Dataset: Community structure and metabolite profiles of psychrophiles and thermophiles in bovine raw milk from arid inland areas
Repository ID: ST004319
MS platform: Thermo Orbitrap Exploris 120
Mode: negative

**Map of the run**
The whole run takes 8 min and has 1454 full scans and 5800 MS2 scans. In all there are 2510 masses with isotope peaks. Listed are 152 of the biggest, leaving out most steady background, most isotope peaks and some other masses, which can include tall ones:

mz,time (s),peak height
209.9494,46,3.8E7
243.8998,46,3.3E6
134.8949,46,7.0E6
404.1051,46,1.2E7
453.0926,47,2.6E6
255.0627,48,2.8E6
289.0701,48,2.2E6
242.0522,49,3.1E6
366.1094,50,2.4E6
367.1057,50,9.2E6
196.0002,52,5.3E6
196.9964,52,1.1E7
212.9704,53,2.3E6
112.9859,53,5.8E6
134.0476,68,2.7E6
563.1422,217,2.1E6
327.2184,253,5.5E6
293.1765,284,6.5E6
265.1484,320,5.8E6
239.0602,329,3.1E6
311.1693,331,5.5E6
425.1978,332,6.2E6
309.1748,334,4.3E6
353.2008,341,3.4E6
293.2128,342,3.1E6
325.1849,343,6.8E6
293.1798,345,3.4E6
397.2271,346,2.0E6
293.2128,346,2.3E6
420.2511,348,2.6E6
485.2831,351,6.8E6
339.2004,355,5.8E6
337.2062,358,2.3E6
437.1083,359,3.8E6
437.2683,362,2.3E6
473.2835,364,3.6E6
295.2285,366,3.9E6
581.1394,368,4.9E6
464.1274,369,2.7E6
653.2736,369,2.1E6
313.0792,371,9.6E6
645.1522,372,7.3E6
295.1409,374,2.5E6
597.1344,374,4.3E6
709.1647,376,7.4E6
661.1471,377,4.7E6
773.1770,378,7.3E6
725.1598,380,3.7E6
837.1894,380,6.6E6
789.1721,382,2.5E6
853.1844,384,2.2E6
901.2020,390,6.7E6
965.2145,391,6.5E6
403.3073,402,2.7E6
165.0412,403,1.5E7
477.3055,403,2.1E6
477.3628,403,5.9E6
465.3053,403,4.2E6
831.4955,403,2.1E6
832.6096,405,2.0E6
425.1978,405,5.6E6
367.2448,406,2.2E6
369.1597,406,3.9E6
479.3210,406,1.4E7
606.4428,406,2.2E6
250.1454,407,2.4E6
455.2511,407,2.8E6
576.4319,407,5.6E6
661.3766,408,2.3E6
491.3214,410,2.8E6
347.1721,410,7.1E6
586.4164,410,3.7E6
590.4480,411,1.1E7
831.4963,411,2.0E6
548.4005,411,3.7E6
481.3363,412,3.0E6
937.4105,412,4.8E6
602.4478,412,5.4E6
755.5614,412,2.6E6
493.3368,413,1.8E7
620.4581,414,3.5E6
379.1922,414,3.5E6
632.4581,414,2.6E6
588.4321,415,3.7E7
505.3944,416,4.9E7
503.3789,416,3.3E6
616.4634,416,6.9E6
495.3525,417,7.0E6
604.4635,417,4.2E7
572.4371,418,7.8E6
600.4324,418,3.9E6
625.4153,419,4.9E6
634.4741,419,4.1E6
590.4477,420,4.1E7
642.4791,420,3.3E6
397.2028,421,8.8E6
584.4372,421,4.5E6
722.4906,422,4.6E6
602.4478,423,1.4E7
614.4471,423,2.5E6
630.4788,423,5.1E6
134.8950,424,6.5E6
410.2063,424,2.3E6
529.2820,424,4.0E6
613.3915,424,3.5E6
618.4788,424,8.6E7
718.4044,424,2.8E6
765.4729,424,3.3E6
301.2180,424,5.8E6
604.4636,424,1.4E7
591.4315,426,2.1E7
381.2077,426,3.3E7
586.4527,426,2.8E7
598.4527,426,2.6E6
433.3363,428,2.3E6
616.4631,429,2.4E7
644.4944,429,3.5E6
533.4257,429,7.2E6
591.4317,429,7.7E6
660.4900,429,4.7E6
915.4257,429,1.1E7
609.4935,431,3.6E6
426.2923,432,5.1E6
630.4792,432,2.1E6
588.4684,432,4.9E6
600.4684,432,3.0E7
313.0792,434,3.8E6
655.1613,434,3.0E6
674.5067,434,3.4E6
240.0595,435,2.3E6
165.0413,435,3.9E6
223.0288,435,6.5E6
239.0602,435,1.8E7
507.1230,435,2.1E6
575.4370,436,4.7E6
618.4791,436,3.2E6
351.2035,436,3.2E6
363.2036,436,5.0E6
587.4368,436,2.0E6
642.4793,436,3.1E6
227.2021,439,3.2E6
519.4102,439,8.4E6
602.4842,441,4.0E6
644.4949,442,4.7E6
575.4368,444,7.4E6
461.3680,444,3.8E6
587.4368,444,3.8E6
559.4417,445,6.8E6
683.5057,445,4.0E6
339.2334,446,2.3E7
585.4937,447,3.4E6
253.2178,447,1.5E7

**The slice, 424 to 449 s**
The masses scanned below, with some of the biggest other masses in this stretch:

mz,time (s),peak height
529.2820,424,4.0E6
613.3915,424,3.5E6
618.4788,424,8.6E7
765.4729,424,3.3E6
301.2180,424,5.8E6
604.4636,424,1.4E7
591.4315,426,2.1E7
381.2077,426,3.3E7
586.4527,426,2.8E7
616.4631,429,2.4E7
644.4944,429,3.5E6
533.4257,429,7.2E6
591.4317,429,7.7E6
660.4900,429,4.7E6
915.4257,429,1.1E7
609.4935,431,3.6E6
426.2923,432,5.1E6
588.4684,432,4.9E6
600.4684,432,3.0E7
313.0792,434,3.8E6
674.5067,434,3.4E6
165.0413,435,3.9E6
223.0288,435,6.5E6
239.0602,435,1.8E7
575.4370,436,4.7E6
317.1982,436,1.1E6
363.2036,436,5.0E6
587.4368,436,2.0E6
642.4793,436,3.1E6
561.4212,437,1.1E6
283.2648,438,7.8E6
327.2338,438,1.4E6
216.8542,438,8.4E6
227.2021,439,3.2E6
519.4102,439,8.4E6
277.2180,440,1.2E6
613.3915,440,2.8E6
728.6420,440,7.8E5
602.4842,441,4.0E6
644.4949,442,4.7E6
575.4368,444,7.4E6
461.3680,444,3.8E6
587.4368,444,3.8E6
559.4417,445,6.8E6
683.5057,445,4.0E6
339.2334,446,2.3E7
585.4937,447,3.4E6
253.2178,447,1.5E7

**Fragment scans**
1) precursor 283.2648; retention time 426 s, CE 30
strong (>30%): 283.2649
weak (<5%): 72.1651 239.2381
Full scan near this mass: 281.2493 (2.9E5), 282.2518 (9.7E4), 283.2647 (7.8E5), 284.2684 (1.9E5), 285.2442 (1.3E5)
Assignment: Ion formula probably C18H35O2-. This scan alone may not settle the call.

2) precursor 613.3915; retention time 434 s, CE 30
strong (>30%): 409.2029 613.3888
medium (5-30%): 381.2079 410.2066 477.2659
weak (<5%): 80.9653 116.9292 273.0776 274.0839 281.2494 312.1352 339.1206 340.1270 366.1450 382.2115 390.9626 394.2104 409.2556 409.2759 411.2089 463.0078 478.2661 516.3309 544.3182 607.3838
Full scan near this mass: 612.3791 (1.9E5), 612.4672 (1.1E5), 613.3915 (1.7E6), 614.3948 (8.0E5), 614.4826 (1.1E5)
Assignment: Ion formula probably C40H53O5-.
Peaks: m/z 273.0776 C15H13O5-; m/z 381.2079 C24H29O4-; m/z 409.2029 C25H29O5-; m/z 477.2659 C30H37O5-; m/z 613.3888 precursor

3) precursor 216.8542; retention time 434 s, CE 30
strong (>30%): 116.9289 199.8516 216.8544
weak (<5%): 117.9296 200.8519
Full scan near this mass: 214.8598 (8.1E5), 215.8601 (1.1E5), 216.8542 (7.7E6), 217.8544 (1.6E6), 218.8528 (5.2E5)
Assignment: Likely inorganic or metal-containing ion.

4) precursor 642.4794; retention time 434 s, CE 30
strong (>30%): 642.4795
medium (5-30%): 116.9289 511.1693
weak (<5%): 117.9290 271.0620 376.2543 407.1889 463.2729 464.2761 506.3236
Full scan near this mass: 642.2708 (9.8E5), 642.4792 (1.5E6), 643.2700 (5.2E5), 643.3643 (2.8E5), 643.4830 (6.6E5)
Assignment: Ion formula probably C36H68NO6S-. The spectrum may be mixed.

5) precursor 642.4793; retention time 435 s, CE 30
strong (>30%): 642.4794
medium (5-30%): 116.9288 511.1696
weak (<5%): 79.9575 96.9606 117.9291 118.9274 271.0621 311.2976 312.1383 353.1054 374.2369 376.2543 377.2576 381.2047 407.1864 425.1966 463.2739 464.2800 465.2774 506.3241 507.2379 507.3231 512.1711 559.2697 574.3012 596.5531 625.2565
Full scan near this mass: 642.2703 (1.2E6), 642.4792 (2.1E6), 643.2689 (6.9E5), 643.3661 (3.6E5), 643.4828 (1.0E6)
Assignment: Ion formula probably C36H68NO6S-. The spectrum may be mixed.

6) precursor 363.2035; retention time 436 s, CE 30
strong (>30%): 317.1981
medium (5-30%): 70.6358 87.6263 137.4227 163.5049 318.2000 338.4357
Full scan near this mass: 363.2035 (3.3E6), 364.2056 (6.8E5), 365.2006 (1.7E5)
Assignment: Ion formula C17H31O8-; adduct and structure open. This scan alone may not settle the call.
Peaks: m/z 317.1981 C16H29O6- (CH2O2 lost)

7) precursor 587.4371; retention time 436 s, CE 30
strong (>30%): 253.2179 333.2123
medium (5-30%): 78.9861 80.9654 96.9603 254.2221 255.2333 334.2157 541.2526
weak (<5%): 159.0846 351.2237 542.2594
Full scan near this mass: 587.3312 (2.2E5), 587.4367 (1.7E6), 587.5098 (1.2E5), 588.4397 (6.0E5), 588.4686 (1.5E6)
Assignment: Candidate ion formulas, none certain: C33H63O6S- 0.23. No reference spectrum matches.

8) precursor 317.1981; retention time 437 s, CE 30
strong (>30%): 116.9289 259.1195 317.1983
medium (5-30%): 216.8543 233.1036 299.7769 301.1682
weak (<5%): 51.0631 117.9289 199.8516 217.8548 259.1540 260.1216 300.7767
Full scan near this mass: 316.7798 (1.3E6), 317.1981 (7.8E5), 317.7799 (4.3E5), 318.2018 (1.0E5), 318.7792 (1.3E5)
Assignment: Elutes with scan 6, whose fragments include this mass, so it may be a piece broken off in the ion source. From this scan alone: Ion formula C16H29O6-; adduct and structure open. Another ion of the same compound would help confirm this. The spectrum may be mixed.

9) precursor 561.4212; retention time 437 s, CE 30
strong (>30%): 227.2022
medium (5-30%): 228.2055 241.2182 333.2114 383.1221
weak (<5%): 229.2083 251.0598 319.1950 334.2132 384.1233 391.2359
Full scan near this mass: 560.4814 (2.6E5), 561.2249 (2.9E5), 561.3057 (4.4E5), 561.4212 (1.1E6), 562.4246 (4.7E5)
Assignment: Ion formula probably C31H61O6S-.
Peaks: m/z 227.2022 C14H27O2-; m/z 241.2182 C15H29O2-; m/z 333.2114 C17H33O4S-

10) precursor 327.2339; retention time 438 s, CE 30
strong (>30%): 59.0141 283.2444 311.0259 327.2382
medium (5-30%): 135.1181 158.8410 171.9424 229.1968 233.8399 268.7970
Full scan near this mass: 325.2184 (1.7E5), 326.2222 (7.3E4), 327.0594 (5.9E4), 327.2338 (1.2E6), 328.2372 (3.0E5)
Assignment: Losses from the precursor: CO2 to 283.2444. No confident formula. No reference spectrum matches.

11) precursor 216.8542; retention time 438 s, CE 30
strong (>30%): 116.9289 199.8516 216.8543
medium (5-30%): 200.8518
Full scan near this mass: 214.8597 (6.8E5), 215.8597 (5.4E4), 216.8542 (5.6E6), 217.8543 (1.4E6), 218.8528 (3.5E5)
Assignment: Likely inorganic or metal-containing ion.

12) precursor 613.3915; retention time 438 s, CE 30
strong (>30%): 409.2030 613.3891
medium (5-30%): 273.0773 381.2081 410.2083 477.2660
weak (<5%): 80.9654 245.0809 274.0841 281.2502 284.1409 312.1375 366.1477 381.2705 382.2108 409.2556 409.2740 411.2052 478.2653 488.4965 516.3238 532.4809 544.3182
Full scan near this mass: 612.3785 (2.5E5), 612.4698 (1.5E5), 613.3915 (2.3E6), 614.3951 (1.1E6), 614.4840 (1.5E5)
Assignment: Ion formula probably C40H53O5-.
Peaks: m/z 273.0773 C15H13O5-; m/z 381.2081 C24H29O4-; m/z 409.2030 C25H29O5-; m/z 477.2660 C30H37O5-; m/z 613.3891 precursor

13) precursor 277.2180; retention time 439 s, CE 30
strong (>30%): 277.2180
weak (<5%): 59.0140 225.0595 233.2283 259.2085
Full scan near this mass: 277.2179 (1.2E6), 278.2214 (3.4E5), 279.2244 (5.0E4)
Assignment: Ion formula C18H29O2-; adduct and structure open. Possibly formed in the source.
Peaks: m/z 59.0140 C2H3O2-; m/z 233.2283 C17H29- (CO2 lost); m/z 277.2180 precursor

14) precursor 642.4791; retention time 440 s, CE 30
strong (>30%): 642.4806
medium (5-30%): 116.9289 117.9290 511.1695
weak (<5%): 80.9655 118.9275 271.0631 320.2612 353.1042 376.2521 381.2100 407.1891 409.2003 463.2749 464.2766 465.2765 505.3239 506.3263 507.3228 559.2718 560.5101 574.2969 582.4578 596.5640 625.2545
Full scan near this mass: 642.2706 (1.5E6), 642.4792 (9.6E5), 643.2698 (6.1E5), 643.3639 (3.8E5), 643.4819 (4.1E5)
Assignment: Ion formula probably C36H68NO6S-. The spectrum may be mixed.

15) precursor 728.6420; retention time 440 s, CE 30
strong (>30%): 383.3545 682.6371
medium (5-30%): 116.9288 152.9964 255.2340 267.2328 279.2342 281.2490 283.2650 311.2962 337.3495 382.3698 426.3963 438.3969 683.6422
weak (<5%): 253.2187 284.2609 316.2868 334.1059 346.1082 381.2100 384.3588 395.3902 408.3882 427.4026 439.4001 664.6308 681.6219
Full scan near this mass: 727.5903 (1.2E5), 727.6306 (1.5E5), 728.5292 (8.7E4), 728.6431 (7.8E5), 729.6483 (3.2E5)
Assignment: Ion formula C43H86NO7-; adduct and structure open.
Peaks: m/z 255.2340 C16H31O2-; m/z 267.2328 C17H31O2-; m/z 279.2342 C18H31O2-; m/z 281.2490 C18H33O2-; m/z 283.2650 C18H35O2-; m/z 311.2962 C20H39O2-; m/z 337.3495 C23H45O-; m/z 382.3698 C24H48NO2-; m/z 383.3545 C24H47O3-; m/z 426.3963 C26H52NO3-; m/z 438.3969 C27H52NO3-; m/z 682.6371 C42H84NO5- (CH2O2 lost)

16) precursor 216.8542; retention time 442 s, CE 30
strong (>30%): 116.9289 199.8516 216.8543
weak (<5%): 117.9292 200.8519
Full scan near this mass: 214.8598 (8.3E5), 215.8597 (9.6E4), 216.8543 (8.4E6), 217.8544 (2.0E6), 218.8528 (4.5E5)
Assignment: Likely inorganic or metal-containing ion.

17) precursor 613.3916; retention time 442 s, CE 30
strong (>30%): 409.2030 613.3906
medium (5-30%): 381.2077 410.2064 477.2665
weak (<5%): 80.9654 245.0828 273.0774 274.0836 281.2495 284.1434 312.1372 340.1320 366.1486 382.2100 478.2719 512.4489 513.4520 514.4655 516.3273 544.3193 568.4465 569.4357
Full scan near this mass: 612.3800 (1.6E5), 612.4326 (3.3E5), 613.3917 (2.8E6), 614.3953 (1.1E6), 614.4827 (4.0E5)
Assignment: Ion formula probably C40H53O5-.
Peaks: m/z 273.0774 C15H13O5-; m/z 381.2077 C24H29O4-; m/z 409.2030 C25H29O5-; m/z 477.2665 C30H37O5-; m/z 613.3906 precursor

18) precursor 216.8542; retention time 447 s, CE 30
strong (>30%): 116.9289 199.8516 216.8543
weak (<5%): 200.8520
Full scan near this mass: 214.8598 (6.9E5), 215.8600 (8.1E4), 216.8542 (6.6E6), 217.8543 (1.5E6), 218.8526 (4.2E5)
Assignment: Likely inorganic or metal-containing ion.

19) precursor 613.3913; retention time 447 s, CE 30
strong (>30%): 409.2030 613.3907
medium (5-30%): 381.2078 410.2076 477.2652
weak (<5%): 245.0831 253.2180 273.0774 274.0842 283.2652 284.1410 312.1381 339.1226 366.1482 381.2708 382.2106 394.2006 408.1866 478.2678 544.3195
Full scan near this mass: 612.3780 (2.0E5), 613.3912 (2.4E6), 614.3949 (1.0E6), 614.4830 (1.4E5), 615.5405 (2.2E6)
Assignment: Ion formula probably C40H53O5-.
Peaks: m/z 273.0774 C15H13O5-; m/z 381.2078 C24H29O4-; m/z 409.2030 C25H29O5-; m/z 477.2652 C30H37O5-; m/z 613.3907 precursor

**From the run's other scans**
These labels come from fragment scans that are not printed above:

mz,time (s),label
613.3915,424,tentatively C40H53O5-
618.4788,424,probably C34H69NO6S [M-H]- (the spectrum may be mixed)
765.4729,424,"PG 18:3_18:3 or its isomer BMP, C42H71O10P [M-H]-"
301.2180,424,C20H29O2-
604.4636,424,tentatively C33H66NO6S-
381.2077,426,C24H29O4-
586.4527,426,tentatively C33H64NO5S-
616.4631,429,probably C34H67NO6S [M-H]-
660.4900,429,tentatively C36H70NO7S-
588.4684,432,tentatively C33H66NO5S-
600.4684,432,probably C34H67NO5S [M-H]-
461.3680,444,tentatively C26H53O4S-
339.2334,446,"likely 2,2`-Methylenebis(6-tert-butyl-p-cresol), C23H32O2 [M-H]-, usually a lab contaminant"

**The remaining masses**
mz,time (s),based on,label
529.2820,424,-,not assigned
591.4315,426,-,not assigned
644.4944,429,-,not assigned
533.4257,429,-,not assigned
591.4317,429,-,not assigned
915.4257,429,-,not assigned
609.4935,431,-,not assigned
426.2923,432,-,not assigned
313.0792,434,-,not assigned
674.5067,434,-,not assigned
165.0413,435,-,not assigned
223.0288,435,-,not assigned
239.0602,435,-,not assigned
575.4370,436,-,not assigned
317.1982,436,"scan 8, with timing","C16H29O6-, probably an in-source fragment of the molecule that gives 363.2036 (C17H31O8-)"
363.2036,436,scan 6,probably C17H31O8-
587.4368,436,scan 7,not assigned
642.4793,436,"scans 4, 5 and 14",tentatively C36H68NO6S- (the spectrum may be mixed)
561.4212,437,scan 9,tentatively C31H61O6S-
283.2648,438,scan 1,tentatively C18H35O2-
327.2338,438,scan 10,not assigned
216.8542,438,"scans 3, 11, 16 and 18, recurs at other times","probably an inorganic or metal-containing ion (perhaps background, or a peak's tail)"
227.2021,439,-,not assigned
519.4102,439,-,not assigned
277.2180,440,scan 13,C18H29O2-
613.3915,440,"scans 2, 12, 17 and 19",tentatively C40H53O5-
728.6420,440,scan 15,C43H86NO7-
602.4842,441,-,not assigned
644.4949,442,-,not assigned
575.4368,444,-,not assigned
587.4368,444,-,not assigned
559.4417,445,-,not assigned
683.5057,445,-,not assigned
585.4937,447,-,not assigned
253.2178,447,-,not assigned